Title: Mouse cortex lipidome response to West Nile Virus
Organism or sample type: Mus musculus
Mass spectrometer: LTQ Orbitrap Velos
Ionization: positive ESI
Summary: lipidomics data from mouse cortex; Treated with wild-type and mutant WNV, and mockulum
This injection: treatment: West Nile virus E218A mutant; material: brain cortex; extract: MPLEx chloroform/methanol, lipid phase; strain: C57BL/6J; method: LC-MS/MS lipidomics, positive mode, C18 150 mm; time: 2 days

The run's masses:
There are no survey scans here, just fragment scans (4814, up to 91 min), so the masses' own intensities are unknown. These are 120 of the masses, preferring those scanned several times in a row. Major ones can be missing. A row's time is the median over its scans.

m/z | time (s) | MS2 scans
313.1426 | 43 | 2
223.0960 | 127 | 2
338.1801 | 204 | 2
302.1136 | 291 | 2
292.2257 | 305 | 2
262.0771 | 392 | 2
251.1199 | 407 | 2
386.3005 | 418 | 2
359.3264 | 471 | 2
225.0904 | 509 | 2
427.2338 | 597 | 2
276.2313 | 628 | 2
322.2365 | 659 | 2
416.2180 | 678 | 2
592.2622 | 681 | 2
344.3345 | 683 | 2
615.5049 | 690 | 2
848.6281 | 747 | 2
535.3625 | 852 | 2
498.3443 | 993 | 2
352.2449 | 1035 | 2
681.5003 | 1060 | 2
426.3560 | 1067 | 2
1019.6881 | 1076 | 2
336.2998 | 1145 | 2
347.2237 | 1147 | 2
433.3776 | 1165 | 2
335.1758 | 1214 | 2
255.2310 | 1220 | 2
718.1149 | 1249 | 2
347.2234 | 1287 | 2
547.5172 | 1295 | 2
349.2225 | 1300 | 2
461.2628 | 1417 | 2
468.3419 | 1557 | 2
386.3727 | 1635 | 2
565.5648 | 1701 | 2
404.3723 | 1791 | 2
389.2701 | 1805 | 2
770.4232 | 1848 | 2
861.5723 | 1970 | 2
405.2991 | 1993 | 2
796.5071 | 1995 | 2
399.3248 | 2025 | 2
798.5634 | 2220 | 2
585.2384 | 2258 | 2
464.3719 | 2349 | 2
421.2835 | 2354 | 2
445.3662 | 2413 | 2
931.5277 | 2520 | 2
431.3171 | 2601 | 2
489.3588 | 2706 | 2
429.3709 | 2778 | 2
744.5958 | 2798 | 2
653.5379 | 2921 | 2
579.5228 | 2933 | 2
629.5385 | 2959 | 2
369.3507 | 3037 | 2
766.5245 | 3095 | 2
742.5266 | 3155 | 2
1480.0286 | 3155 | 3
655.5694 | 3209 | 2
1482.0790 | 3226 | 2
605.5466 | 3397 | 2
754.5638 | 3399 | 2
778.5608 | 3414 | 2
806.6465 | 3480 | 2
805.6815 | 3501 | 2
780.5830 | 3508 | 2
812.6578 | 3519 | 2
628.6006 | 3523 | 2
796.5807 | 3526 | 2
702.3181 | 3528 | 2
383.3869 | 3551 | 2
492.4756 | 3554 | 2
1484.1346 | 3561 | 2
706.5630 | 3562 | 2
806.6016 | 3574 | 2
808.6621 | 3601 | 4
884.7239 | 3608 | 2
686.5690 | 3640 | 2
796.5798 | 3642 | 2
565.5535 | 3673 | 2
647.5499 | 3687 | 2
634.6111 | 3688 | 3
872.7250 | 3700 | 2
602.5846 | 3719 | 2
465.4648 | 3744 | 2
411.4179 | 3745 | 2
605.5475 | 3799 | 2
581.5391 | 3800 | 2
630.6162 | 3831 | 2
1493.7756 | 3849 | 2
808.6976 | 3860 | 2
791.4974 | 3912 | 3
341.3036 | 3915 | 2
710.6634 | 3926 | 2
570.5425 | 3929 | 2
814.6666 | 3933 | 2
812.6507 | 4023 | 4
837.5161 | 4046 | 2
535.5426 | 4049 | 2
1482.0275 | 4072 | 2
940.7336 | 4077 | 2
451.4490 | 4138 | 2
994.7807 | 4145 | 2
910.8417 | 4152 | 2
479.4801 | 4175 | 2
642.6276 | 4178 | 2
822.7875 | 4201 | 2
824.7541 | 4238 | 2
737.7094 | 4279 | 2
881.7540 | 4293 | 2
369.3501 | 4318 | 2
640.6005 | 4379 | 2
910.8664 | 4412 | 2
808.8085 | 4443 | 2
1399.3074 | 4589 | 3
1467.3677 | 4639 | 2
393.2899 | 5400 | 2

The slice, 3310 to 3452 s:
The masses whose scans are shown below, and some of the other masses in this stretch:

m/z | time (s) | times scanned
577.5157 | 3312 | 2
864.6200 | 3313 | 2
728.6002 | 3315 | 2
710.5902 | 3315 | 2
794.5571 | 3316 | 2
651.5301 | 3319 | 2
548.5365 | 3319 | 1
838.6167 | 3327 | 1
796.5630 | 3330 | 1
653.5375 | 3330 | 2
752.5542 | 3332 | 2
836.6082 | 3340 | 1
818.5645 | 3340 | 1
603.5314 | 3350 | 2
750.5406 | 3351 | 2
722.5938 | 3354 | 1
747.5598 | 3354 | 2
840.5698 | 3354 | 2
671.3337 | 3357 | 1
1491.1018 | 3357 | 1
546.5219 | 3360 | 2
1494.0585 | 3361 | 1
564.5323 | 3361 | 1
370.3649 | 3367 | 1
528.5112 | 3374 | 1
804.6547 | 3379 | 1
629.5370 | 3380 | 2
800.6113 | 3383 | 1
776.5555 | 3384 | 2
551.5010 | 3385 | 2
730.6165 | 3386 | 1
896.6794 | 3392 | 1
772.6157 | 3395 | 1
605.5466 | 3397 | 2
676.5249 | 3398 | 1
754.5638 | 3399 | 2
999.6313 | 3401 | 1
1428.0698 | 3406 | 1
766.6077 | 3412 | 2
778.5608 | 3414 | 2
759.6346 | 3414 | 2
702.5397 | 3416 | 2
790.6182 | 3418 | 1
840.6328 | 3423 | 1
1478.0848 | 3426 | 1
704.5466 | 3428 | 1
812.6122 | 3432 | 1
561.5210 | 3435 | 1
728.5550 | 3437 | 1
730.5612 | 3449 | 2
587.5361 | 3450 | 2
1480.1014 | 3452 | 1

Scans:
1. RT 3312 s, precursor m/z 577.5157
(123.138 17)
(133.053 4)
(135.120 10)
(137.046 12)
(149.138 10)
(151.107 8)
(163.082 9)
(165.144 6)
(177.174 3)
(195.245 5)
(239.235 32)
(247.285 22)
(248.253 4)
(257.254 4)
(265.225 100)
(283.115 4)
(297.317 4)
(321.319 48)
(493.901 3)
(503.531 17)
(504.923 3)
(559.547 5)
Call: Ion formula C37H69O4+; adduct and structure open. This scan alone may not settle the call.

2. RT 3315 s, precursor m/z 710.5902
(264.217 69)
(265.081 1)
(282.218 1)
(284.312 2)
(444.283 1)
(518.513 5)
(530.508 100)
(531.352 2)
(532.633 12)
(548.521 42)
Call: C42H80NO7+; most likely C42H81NO8 as [M+H-H2O]+. No structure assigned. This scan alone may not settle the call. (p = 0.92).
Peak formulas, by exact mass:
m/z 548.521 C39H66N+
m/z 530.508 C36H66O2+•
m/z 264.217 C13H30NO4+

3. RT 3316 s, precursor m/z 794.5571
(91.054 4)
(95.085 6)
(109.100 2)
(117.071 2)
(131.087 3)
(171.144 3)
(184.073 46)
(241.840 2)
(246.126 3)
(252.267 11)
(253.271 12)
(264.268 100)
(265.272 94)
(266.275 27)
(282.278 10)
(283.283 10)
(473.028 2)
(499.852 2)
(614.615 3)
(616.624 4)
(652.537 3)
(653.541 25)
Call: Best ion formula, uncertain: C45H79NO8P+. What was isolated is the M+2 isotope of that ion. (p = 0.55)

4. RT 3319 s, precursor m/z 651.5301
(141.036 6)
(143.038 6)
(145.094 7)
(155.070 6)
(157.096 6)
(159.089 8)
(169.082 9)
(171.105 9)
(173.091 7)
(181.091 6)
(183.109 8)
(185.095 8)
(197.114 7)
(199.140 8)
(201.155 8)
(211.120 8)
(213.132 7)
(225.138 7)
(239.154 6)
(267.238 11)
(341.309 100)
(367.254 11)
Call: Ion formula C43H71O4+; adduct and structure open. This scan alone may not settle the call. Much of the strong signal is not assigned to this ion.

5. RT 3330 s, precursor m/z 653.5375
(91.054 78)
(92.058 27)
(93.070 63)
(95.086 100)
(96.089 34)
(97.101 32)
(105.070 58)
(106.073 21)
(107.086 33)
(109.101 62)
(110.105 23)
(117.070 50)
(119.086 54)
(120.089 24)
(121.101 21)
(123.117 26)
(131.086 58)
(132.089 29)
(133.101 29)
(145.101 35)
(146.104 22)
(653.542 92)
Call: Best ion formula, uncertain: C43H71O4+.

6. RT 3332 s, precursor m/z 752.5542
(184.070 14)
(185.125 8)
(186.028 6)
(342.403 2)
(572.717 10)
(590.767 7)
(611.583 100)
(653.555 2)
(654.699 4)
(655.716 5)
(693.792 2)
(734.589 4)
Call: Best ion formula, uncertain: C43H79NO7P+.

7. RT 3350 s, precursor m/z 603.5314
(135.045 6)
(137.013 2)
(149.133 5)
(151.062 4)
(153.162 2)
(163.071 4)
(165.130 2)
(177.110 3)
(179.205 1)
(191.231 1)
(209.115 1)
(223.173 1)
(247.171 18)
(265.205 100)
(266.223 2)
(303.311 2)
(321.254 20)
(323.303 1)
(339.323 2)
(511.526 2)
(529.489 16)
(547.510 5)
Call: Ion formula C39H71O4+; adduct and structure open. This scan alone may not settle the call. Much of the strong signal is not assigned to this ion.

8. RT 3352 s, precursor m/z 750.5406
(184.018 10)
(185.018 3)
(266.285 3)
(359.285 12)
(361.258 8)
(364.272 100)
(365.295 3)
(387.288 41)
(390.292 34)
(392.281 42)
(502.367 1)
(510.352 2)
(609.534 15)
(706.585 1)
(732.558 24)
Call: Best ion formula, uncertain: C43H77NO7P+. (p = 0.84).
Peak formulas, by exact mass:
m/z 609.534 C38H74O3P+
m/z 392.281 C23H38NO4+
m/z 387.288 C25H39O3+

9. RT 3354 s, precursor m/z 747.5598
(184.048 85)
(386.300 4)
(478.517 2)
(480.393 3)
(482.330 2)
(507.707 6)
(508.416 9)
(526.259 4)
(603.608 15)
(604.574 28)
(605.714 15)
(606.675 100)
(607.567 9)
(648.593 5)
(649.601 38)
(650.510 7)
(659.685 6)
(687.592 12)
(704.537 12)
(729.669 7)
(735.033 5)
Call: Best ion formula, uncertain: C40H80N2O8P+. This scan alone may not settle the call.

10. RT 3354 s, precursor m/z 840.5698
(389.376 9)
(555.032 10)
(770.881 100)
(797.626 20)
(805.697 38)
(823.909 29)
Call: Best ion formula, uncertain: C46H83NO10P+.

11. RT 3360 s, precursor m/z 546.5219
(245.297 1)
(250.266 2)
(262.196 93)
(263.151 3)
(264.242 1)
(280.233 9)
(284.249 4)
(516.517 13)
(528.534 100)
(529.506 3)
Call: Ion formula C36H68NO2+; adduct and structure open. This scan alone may not settle the call. Much of the strong signal is not assigned to this ion.

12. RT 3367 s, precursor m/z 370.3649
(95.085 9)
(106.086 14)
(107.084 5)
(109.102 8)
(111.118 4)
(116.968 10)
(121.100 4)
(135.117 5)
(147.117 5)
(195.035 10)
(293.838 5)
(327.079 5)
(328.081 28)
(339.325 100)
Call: Best ion formula, uncertain: C23H48NO2+. (p = 0.79).
Peak formulas, by exact mass:
m/z 339.325 C22H43O2+
m/z 147.117 C11H15+
m/z 135.117 C10H15+
m/z 109.102 C8H13+
m/z 107.084 C8H11+
m/z 106.086 C4H12NO2+
m/z 95.085 C7H11+

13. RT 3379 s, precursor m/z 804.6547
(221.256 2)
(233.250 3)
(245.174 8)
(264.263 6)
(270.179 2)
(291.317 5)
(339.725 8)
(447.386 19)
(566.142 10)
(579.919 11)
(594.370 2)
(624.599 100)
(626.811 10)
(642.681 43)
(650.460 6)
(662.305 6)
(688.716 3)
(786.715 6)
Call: Best ion formula, uncertain: C45H90NO10+.

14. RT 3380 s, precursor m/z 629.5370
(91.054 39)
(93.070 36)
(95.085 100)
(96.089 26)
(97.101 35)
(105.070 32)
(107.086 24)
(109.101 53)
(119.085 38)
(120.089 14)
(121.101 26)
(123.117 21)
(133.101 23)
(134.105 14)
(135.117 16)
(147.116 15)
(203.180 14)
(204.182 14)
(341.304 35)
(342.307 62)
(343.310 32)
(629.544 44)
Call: Low-mass fragments fit 147.116 C11H15+, 135.117 C10H15+, 133.101 C10H13+, 123.117 C9H15+, 121.101 C9H13+, 119.085 C9H11+, 109.101 C8H13+, 107.086 C8H11+, 105.070 C8H9+, 97.101 C7H13+, 95.085 C7H11+, 93.070 C7H9+, 91.054 C7H7+. Often a marker: 91.054 (benzyl or tropylium); isomers are possible.

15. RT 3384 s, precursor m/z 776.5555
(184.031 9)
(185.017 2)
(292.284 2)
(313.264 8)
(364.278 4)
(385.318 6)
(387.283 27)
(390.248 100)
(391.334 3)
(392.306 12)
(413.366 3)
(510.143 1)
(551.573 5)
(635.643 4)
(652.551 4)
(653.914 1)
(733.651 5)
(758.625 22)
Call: Best ion formula, uncertain: C45H79NO7P+.

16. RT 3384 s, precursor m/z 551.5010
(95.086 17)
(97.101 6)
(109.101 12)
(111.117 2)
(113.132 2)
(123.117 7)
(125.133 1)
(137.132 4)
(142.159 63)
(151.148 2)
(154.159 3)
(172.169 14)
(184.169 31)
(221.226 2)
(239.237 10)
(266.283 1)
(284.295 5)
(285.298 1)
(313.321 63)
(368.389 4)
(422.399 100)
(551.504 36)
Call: Best ion formula, uncertain: C35H67O4+. This scan alone may not settle the call. Much of the strong signal is not assigned to this ion.

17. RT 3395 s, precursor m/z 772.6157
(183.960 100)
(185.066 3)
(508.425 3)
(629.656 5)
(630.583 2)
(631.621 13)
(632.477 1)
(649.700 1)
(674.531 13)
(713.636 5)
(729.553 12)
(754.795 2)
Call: Best ion formula, uncertain: C44H87NO7P+. Much of the strong signal is not assigned to this ion.

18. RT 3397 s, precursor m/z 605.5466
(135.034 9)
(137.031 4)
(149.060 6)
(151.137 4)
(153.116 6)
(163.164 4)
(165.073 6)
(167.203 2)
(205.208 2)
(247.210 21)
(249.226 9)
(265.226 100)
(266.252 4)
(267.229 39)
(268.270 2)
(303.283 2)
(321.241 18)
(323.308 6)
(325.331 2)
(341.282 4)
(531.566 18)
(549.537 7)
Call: Ion formula C39H73O4+; adduct and structure open. This scan alone may not settle the call.

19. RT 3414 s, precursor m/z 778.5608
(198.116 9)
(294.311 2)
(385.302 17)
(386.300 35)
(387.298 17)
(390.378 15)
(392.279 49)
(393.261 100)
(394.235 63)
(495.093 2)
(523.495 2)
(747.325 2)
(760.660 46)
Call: Best ion formula, uncertain: C45H79NO7P+. What was isolated is the M+2 isotope of that ion.

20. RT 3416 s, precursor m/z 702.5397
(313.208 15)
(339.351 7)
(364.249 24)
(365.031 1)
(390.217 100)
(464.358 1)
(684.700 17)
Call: Probably PE 34:0, C39H78NO8P, as [M+H-H2O]+. (p = 0.72).
Peak formulas, by exact mass:
m/z 364.249 C21H34NO4+

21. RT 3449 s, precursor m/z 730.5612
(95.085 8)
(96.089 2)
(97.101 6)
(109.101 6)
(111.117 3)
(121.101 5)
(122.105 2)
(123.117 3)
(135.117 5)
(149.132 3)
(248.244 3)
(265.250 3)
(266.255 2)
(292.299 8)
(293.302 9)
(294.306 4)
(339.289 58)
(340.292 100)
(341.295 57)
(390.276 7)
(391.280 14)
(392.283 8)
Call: Low-mass fragments fit 109.101 C8H13+, 97.101 C7H13+, 95.085 C7H11+.

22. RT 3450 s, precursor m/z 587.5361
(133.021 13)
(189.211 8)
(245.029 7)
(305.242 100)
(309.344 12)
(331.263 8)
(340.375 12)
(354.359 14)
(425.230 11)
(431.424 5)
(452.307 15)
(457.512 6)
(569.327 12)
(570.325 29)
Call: Best ion formula, uncertain: C39H71O3+. This scan alone may not settle the call. Much of the strong signal is not assigned to this ion.

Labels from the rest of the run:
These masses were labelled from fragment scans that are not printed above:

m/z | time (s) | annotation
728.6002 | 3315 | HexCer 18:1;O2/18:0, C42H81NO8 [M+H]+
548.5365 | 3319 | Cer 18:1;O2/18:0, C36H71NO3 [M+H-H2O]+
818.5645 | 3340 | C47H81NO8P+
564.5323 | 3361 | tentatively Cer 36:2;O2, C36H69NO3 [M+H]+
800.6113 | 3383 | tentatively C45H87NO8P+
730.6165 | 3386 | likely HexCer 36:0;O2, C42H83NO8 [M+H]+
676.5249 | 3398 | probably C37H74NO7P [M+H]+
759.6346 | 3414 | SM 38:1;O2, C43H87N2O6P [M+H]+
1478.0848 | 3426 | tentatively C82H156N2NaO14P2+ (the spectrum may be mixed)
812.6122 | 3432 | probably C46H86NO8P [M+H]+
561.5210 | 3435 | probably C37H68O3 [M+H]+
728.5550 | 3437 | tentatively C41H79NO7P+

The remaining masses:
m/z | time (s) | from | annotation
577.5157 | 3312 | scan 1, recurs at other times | probably C37H69O4+ (perhaps background, or a peak's tail)
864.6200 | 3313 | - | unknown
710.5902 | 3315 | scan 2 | probably C42H81NO8 [M+H-H2O]+
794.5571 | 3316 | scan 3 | perhaps an isotope peak of C45H79NO8P+
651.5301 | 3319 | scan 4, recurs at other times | probably C43H71O4+ (the spectrum may be mixed) (perhaps background, or a peak's tail)
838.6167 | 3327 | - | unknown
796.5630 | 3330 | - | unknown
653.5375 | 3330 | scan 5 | perhaps an isotope peak of C43H71O4+
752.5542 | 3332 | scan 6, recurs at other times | tentatively C43H79NO7P+ (perhaps background, or a peak's tail)
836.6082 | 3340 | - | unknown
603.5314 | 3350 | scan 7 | probably C39H71O4+ (the spectrum may be mixed)
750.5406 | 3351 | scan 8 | tentatively C43H77NO7P+
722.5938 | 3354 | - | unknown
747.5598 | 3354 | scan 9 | tentatively C40H80N2O8P+
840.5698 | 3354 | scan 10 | tentatively C46H83NO10P+
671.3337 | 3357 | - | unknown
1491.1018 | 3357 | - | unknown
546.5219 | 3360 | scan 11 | probably C36H68NO2+ (the spectrum may be mixed)
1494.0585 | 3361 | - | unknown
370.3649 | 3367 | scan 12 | tentatively C23H48NO2+
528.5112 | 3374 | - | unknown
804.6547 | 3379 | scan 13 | tentatively C45H90NO10+
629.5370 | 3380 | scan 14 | unknown
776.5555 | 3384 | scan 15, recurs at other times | tentatively C45H79NO7P+ (perhaps background, or a peak's tail)
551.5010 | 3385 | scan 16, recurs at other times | tentatively C35H67O4+ (the spectrum may be mixed) (perhaps background, or a peak's tail)
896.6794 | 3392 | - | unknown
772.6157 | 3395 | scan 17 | tentatively C44H87NO7P+ (the spectrum may be mixed)
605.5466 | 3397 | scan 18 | probably C39H73O4+
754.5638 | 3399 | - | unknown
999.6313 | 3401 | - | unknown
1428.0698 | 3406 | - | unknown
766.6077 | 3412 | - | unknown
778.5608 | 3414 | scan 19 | perhaps an isotope peak of C45H79NO7P+
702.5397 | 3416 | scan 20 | likely PE 34:0, C39H78NO8P [M+H-H2O]+
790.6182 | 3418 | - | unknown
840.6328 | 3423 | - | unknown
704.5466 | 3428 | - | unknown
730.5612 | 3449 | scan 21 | unknown
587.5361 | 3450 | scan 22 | tentatively C39H71O3+ (the spectrum may be mixed)
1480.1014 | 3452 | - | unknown